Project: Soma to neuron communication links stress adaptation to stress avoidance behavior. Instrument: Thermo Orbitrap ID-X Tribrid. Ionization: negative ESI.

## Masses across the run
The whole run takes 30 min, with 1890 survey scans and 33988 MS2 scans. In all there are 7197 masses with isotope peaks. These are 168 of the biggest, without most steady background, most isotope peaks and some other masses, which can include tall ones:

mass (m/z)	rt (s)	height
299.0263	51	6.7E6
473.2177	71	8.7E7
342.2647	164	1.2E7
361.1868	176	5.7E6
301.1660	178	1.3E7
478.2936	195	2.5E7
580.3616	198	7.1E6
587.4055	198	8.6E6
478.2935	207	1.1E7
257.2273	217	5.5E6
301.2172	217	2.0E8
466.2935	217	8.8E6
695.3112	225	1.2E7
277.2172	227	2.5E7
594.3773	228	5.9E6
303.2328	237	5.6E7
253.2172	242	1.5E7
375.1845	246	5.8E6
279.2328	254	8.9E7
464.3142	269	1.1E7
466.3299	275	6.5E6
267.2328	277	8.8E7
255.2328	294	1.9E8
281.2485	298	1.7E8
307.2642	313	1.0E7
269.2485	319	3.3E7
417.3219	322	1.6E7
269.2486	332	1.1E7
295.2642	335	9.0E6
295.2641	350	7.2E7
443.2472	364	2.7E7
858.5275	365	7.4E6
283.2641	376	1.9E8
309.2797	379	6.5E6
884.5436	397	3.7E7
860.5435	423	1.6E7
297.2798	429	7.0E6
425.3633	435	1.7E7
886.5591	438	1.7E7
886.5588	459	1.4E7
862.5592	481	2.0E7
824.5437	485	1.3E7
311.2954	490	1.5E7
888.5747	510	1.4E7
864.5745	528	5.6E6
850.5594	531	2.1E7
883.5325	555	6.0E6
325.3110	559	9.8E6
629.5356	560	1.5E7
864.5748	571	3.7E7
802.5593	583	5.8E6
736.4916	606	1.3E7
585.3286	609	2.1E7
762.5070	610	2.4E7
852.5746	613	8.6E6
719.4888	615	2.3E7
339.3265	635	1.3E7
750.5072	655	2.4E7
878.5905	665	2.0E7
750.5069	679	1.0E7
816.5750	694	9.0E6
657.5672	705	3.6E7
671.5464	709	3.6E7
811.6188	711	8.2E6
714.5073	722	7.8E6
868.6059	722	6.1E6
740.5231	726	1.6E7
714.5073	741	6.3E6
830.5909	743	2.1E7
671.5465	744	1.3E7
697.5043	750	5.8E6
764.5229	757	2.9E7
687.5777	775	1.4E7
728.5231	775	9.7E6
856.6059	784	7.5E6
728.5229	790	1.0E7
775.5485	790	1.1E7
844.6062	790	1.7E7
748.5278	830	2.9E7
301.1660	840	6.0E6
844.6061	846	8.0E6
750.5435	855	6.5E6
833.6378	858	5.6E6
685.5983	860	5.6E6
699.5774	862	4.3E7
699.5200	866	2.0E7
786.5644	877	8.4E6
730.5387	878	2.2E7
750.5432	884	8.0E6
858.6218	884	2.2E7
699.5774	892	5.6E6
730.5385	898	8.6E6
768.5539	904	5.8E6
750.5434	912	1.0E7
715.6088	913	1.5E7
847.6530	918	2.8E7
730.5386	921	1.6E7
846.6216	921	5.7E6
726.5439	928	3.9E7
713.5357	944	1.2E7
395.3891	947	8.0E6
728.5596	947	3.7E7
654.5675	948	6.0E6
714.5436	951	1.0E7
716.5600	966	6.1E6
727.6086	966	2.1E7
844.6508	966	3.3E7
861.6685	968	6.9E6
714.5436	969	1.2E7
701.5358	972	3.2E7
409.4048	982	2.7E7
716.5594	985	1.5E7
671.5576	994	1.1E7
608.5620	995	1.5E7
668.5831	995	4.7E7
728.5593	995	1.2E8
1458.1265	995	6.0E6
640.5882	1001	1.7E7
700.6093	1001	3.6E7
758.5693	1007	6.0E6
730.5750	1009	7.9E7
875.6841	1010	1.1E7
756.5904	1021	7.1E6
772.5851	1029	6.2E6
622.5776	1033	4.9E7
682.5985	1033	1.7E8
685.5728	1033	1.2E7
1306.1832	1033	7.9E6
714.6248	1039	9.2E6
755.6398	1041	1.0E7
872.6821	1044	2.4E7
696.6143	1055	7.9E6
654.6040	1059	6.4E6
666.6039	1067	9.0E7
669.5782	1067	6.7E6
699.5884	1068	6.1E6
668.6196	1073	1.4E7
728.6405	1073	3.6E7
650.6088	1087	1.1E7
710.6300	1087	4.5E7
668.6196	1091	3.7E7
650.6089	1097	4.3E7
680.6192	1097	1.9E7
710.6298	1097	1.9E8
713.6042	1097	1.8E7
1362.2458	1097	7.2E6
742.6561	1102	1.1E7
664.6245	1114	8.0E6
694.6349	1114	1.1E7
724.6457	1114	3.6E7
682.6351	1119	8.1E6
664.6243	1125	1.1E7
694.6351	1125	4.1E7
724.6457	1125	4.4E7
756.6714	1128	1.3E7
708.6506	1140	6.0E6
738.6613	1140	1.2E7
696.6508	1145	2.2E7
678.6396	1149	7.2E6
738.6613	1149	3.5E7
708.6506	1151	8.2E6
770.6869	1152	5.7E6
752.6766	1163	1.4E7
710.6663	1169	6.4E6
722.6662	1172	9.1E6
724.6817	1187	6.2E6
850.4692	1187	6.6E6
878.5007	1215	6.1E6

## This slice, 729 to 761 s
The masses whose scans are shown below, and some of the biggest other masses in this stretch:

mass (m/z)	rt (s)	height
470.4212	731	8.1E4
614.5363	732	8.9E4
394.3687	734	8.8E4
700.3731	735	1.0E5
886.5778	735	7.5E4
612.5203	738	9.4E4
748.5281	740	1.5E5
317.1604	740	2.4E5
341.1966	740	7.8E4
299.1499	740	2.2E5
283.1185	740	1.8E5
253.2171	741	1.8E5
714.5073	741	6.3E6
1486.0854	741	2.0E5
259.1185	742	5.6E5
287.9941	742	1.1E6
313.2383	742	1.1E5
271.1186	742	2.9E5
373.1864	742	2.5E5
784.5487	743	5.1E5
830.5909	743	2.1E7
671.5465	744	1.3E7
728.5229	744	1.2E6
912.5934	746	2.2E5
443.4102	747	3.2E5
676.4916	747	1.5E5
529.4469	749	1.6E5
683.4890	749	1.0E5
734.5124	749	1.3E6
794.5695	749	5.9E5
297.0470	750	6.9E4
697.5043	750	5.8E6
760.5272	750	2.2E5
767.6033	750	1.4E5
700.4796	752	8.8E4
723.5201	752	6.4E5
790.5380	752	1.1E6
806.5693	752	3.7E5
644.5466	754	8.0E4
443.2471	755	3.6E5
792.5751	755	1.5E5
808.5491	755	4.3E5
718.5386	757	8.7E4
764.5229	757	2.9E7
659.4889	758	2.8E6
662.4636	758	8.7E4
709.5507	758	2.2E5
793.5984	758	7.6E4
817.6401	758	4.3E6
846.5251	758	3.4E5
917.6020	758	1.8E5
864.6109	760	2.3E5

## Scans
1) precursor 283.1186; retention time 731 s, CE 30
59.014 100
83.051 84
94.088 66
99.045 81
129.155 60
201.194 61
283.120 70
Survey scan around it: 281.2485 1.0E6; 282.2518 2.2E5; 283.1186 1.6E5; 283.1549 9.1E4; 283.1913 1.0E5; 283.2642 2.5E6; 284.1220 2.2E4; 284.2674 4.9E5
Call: Ion formula probably C14H19O6-. Estimated probability 0.65. The spectrum may be mixed.
Fragment ions:
  283.120 = precursor
  99.045 = C5H7O2-
  83.051 = C5H7O-
  59.014 = C2H3O2-

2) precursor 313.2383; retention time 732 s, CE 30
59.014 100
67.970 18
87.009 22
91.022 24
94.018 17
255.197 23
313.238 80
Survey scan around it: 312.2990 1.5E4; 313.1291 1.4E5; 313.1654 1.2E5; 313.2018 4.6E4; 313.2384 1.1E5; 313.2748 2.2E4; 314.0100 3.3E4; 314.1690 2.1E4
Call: Ion formula probably C18H33O4-. Estimated probability 0.87. The spectrum may be mixed.
Fragment ions:
  313.238 = precursor
  255.197 = C15H27O3- loss of C3H6O
  87.009 = C3H3O3-
  59.014 = C2H3O2-

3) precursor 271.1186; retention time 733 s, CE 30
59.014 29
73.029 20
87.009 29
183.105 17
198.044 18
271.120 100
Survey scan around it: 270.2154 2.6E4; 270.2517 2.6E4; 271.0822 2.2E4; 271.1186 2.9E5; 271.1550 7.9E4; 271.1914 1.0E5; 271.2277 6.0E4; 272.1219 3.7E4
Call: The ion is C13H19O6-. Estimated probability 0.99.
Fragment ions:
  271.120 = precursor
  87.009 = C3H3O3-
  73.029 = C3H5O2-
  59.014 = C2H3O2-

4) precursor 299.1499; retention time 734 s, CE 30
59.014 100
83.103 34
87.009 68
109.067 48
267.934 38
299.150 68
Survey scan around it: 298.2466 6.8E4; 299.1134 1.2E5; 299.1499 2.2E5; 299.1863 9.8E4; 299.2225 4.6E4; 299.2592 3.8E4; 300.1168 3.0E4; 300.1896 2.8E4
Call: The ion is C15H23O6-. This scan alone may not settle the call. Estimated probability 0.93. The spectrum may be mixed.
Fragment ions:
  299.150 = precursor
  109.067 = C7H9O-
  87.009 = C3H3O3-
  59.014 = C2H3O2-

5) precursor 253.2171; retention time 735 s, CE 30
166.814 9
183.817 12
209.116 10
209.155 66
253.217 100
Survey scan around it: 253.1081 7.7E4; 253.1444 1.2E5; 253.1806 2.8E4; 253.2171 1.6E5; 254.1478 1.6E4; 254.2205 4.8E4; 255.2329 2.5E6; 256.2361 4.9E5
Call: The ion is C16H29O2-. Possibly formed in the source. Estimated probability 1.00.
Fragment ions:
  253.217 = precursor
  209.155 = C13H21O2- loss of C3H8

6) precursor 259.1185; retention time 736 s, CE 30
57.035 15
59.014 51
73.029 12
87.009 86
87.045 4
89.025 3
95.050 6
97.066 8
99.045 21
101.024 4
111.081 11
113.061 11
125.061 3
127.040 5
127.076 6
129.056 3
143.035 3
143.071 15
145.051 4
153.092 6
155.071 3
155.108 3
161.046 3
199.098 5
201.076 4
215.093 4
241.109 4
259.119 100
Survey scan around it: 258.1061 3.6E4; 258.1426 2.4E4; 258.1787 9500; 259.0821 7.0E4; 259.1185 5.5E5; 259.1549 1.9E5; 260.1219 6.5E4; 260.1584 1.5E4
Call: The ion is C12H19O6-. Estimated probability 0.99.
Fragment ions:
  259.119 = precursor
  241.109 = C12H17O5- loss of H2O
  215.093 = C10H15O5- loss of C2H4O
  201.076 = C9H13O5- loss of C3H6O
  199.098 = C10H15O4- loss of C2H4O2
  153.092 = C9H13O2-
  145.051 = C6H9O4-
  143.071 = C7H11O3-
  127.076 = C7H11O2-
  127.040 = C6H7O3-
  113.061 = C6H9O2-
  111.081 = C7H11O-
  101.024 = C4H5O3-
  99.045 = C5H7O2-
  97.066 = C6H9O-
  95.050 = C6H7O-
  87.045 = C4H7O2-
  87.009 = C3H3O3-
  73.029 = C3H5O2-
  59.014 = C2H3O2-
  57.035 = C3H5O-

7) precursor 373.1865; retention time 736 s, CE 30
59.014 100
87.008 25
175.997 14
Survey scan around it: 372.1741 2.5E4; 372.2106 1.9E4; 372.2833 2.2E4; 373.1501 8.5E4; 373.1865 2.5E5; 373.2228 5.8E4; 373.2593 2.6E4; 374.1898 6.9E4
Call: The ion is C18H29O8-. Estimated probability 0.94.
Fragment ions:
  175.997 = C5H4O7-•
  87.008 = C3H3O3-
  59.014 = C2H3O2-

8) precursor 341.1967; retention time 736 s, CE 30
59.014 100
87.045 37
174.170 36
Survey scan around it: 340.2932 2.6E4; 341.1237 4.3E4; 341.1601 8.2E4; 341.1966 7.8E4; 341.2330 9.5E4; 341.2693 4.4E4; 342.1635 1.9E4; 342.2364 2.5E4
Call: The ion is C18H29O6-. Estimated probability 0.90.
Fragment ions:
  87.045 = C4H7O2-
  59.014 = C2H3O2-

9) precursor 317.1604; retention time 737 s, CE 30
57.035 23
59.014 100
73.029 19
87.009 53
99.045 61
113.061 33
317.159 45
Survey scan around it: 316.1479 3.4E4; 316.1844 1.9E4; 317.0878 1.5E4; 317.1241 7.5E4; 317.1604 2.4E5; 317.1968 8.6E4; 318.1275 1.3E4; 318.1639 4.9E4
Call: The ion is C15H25O7-. Estimated probability 0.92.
Fragment ions:
  317.159 = precursor
  113.061 = C6H9O2-
  99.045 = C5H7O2-
  87.009 = C3H3O3-
  73.029 = C3H5O2-
  59.014 = C2H3O2-
  57.035 = C3H5O-

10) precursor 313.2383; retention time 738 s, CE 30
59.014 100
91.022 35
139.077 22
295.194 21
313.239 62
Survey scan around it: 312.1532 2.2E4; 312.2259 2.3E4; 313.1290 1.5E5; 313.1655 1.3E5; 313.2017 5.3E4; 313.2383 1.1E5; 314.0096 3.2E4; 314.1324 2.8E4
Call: The ion is C18H33O4-. Estimated probability 0.95.
Fragment ions:
  313.239 = precursor
  139.077 = C8H11O2-
  59.014 = C2H3O2-

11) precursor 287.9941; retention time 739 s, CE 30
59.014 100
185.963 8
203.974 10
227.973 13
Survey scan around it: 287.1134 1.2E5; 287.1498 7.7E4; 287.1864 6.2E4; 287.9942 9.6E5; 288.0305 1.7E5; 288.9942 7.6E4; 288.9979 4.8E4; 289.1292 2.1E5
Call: Mass differences fit C2H4O2 to 227.973. Formula candidates: C8H8N3O5P2- 0.64; C6H11NO8PS- 0.16. The first would be C8H9N3O5P2 as [M-H]-. Under C8H8N3O5P2-: peaks explained: 227.973 C6H4N3O3P2-, 203.974 C4H4N3O3P2-, 59.014 C2H3O2-.

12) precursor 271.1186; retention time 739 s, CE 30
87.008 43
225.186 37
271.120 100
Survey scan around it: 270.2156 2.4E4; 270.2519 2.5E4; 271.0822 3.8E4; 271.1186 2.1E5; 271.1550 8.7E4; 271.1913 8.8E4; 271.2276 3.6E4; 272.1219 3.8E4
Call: The ion is C13H19O6-. This scan alone may not settle the call. Estimated probability 0.96. The spectrum may be mixed.
Fragment ions:
  271.120 = precursor
  87.008 = C3H3O3-

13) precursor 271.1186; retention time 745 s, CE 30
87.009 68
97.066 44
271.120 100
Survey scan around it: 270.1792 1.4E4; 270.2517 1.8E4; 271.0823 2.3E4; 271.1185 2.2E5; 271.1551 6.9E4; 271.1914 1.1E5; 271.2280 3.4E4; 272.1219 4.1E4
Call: The ion is C13H19O6-. Estimated probability 0.95.
Fragment ions:
  271.120 = precursor
  97.066 = C6H9O-
  87.009 = C3H3O3-

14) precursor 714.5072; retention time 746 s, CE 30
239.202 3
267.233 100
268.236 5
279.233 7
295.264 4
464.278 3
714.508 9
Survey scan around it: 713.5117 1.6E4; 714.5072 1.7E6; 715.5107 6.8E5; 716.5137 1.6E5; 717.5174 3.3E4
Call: phosphatidylethanolamine; PE 17:1_17:1; C39H74NO8P; [M-H]-.
Fragment ions:
  714.508 = precursor
  279.233 = C18H31O2-
  267.233 = C17H31O2-

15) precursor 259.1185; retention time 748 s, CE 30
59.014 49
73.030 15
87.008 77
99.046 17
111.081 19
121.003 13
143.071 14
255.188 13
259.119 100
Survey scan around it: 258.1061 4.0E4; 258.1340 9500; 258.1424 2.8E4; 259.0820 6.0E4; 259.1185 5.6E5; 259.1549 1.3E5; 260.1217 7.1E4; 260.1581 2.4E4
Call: The ion is C12H19O6-. Estimated probability 1.00.
Fragment ions:
  259.119 = precursor
  143.071 = C7H11O3-
  111.081 = C7H11O-
  99.046 = C5H7O2-
  87.008 = C3H3O3-
  73.030 = C3H5O2-
  59.014 = C2H3O2-

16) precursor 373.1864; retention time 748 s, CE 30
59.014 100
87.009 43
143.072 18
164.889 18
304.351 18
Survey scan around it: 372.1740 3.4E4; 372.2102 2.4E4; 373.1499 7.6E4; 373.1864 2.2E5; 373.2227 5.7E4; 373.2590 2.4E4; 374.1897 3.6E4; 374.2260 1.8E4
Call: The ion is C18H29O8-. Estimated probability 0.94.
Fragment ions:
  87.009 = C3H3O3-
  59.014 = C2H3O2-

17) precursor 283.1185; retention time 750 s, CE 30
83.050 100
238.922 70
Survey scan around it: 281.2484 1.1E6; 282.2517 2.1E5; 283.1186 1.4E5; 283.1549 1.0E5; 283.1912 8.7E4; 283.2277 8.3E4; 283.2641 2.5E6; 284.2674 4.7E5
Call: Ion formula probably C14H19O6-. This scan alone may not settle the call. Estimated probability 0.88. The spectrum may be mixed.
Fragment ions:
  83.050 = C5H7O-

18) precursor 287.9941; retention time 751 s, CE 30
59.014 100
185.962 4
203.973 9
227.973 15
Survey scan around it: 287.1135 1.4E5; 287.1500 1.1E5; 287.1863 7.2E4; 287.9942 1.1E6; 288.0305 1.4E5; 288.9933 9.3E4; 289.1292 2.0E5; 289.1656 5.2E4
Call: Mass differences fit C2H4O2 to 227.973. Formula candidates: C8H8N3O5P2- 0.58; C6H11NO8PS- 0.19. The first would be C8H9N3O5P2 as [M-H]-. Under C8H8N3O5P2-: assigned ions: 227.973 C6H4N3O3P2-, 203.973 C4H4N3O3P2-, 59.014 C2H3O2-.

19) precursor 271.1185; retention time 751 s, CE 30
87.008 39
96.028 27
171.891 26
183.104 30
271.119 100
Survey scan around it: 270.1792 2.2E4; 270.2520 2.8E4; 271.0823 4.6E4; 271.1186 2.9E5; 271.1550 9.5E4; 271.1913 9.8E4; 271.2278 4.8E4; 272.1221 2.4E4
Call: Ion formula probably C13H19O6-. This scan alone may not settle the call.

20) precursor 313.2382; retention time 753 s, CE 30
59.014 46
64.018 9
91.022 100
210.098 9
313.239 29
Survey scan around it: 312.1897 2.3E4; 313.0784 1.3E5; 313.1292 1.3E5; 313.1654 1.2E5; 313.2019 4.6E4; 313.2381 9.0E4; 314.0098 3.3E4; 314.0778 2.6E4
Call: Ion formula probably C18H33O4-. Some main peaks are unassigned, so the spectrum may be mixed. The spectrum may be mixed.

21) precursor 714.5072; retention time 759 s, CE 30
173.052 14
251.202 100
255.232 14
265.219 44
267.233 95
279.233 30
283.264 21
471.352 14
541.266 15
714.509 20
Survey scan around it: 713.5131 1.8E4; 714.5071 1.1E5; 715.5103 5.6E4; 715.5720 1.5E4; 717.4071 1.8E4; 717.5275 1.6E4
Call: Likely formula C39H74NO8P ([M-H]-, ion C39H73NO8P-). Estimated probability 0.97. Likely class: Glycerophospholipids.
Fragment ions:
  714.509 = precursor
  283.264 = C18H35O2-
  279.233 = C18H31O2-
  267.233 = C17H31O2-
  255.232 = C16H31O2-
  251.202 = C16H27O2-

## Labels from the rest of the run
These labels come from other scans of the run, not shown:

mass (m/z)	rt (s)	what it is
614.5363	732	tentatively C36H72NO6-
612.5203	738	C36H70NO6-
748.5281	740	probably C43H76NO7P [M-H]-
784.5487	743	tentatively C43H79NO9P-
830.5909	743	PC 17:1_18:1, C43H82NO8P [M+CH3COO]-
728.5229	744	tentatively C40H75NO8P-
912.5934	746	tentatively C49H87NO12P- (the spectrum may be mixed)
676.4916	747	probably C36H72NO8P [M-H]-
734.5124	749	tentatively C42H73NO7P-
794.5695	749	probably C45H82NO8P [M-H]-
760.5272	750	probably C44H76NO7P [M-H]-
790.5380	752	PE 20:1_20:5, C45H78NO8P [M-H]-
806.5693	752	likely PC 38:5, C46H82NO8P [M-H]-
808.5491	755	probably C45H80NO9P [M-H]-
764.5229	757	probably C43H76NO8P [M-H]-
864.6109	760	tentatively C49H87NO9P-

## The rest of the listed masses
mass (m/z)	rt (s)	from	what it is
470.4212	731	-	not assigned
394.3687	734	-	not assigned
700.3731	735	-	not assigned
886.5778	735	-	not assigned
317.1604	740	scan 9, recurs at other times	C15H25O7- (perhaps background, or a peak's tail)
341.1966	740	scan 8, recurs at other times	C18H29O6- (perhaps background, or a peak's tail)
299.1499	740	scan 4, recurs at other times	probably C15H23O6- (the spectrum may be mixed) (perhaps background, or a peak's tail)
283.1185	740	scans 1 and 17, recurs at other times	tentatively C14H19O6- (the spectrum may be mixed) (perhaps background, or a peak's tail)
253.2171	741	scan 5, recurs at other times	C16H29O2- (perhaps background, or a peak's tail)
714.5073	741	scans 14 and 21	PE 17:1_17:1, C39H74NO8P [M-H]-
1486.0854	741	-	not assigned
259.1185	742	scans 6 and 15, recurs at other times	C12H19O6- (perhaps background, or a peak's tail)
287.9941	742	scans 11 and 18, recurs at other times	not assigned (perhaps background, or a peak's tail)
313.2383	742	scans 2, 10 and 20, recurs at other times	tentatively C18H33O4- (the spectrum may be mixed) (perhaps background, or a peak's tail)
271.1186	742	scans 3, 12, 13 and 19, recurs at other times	C13H19O6- (perhaps background, or a peak's tail)
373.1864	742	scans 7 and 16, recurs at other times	C18H29O8- (perhaps background, or a peak's tail)
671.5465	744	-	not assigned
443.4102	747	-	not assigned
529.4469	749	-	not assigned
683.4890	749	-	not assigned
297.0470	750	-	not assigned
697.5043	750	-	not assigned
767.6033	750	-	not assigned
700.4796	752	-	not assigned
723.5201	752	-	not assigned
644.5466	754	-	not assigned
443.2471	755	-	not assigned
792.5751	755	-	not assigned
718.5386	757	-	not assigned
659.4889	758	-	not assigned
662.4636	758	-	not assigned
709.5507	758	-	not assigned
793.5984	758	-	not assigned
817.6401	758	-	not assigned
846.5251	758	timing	probably [M-H+CH3COONa]- of the molecule that gives 764.5229 (C43H76NO8P)
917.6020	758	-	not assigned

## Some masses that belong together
- At 757 s, 2 masses probably come from one molecule, C43H76NO8P: 764.5229 [M-H]- and 846.5251 [M-H+CH3COONa]-.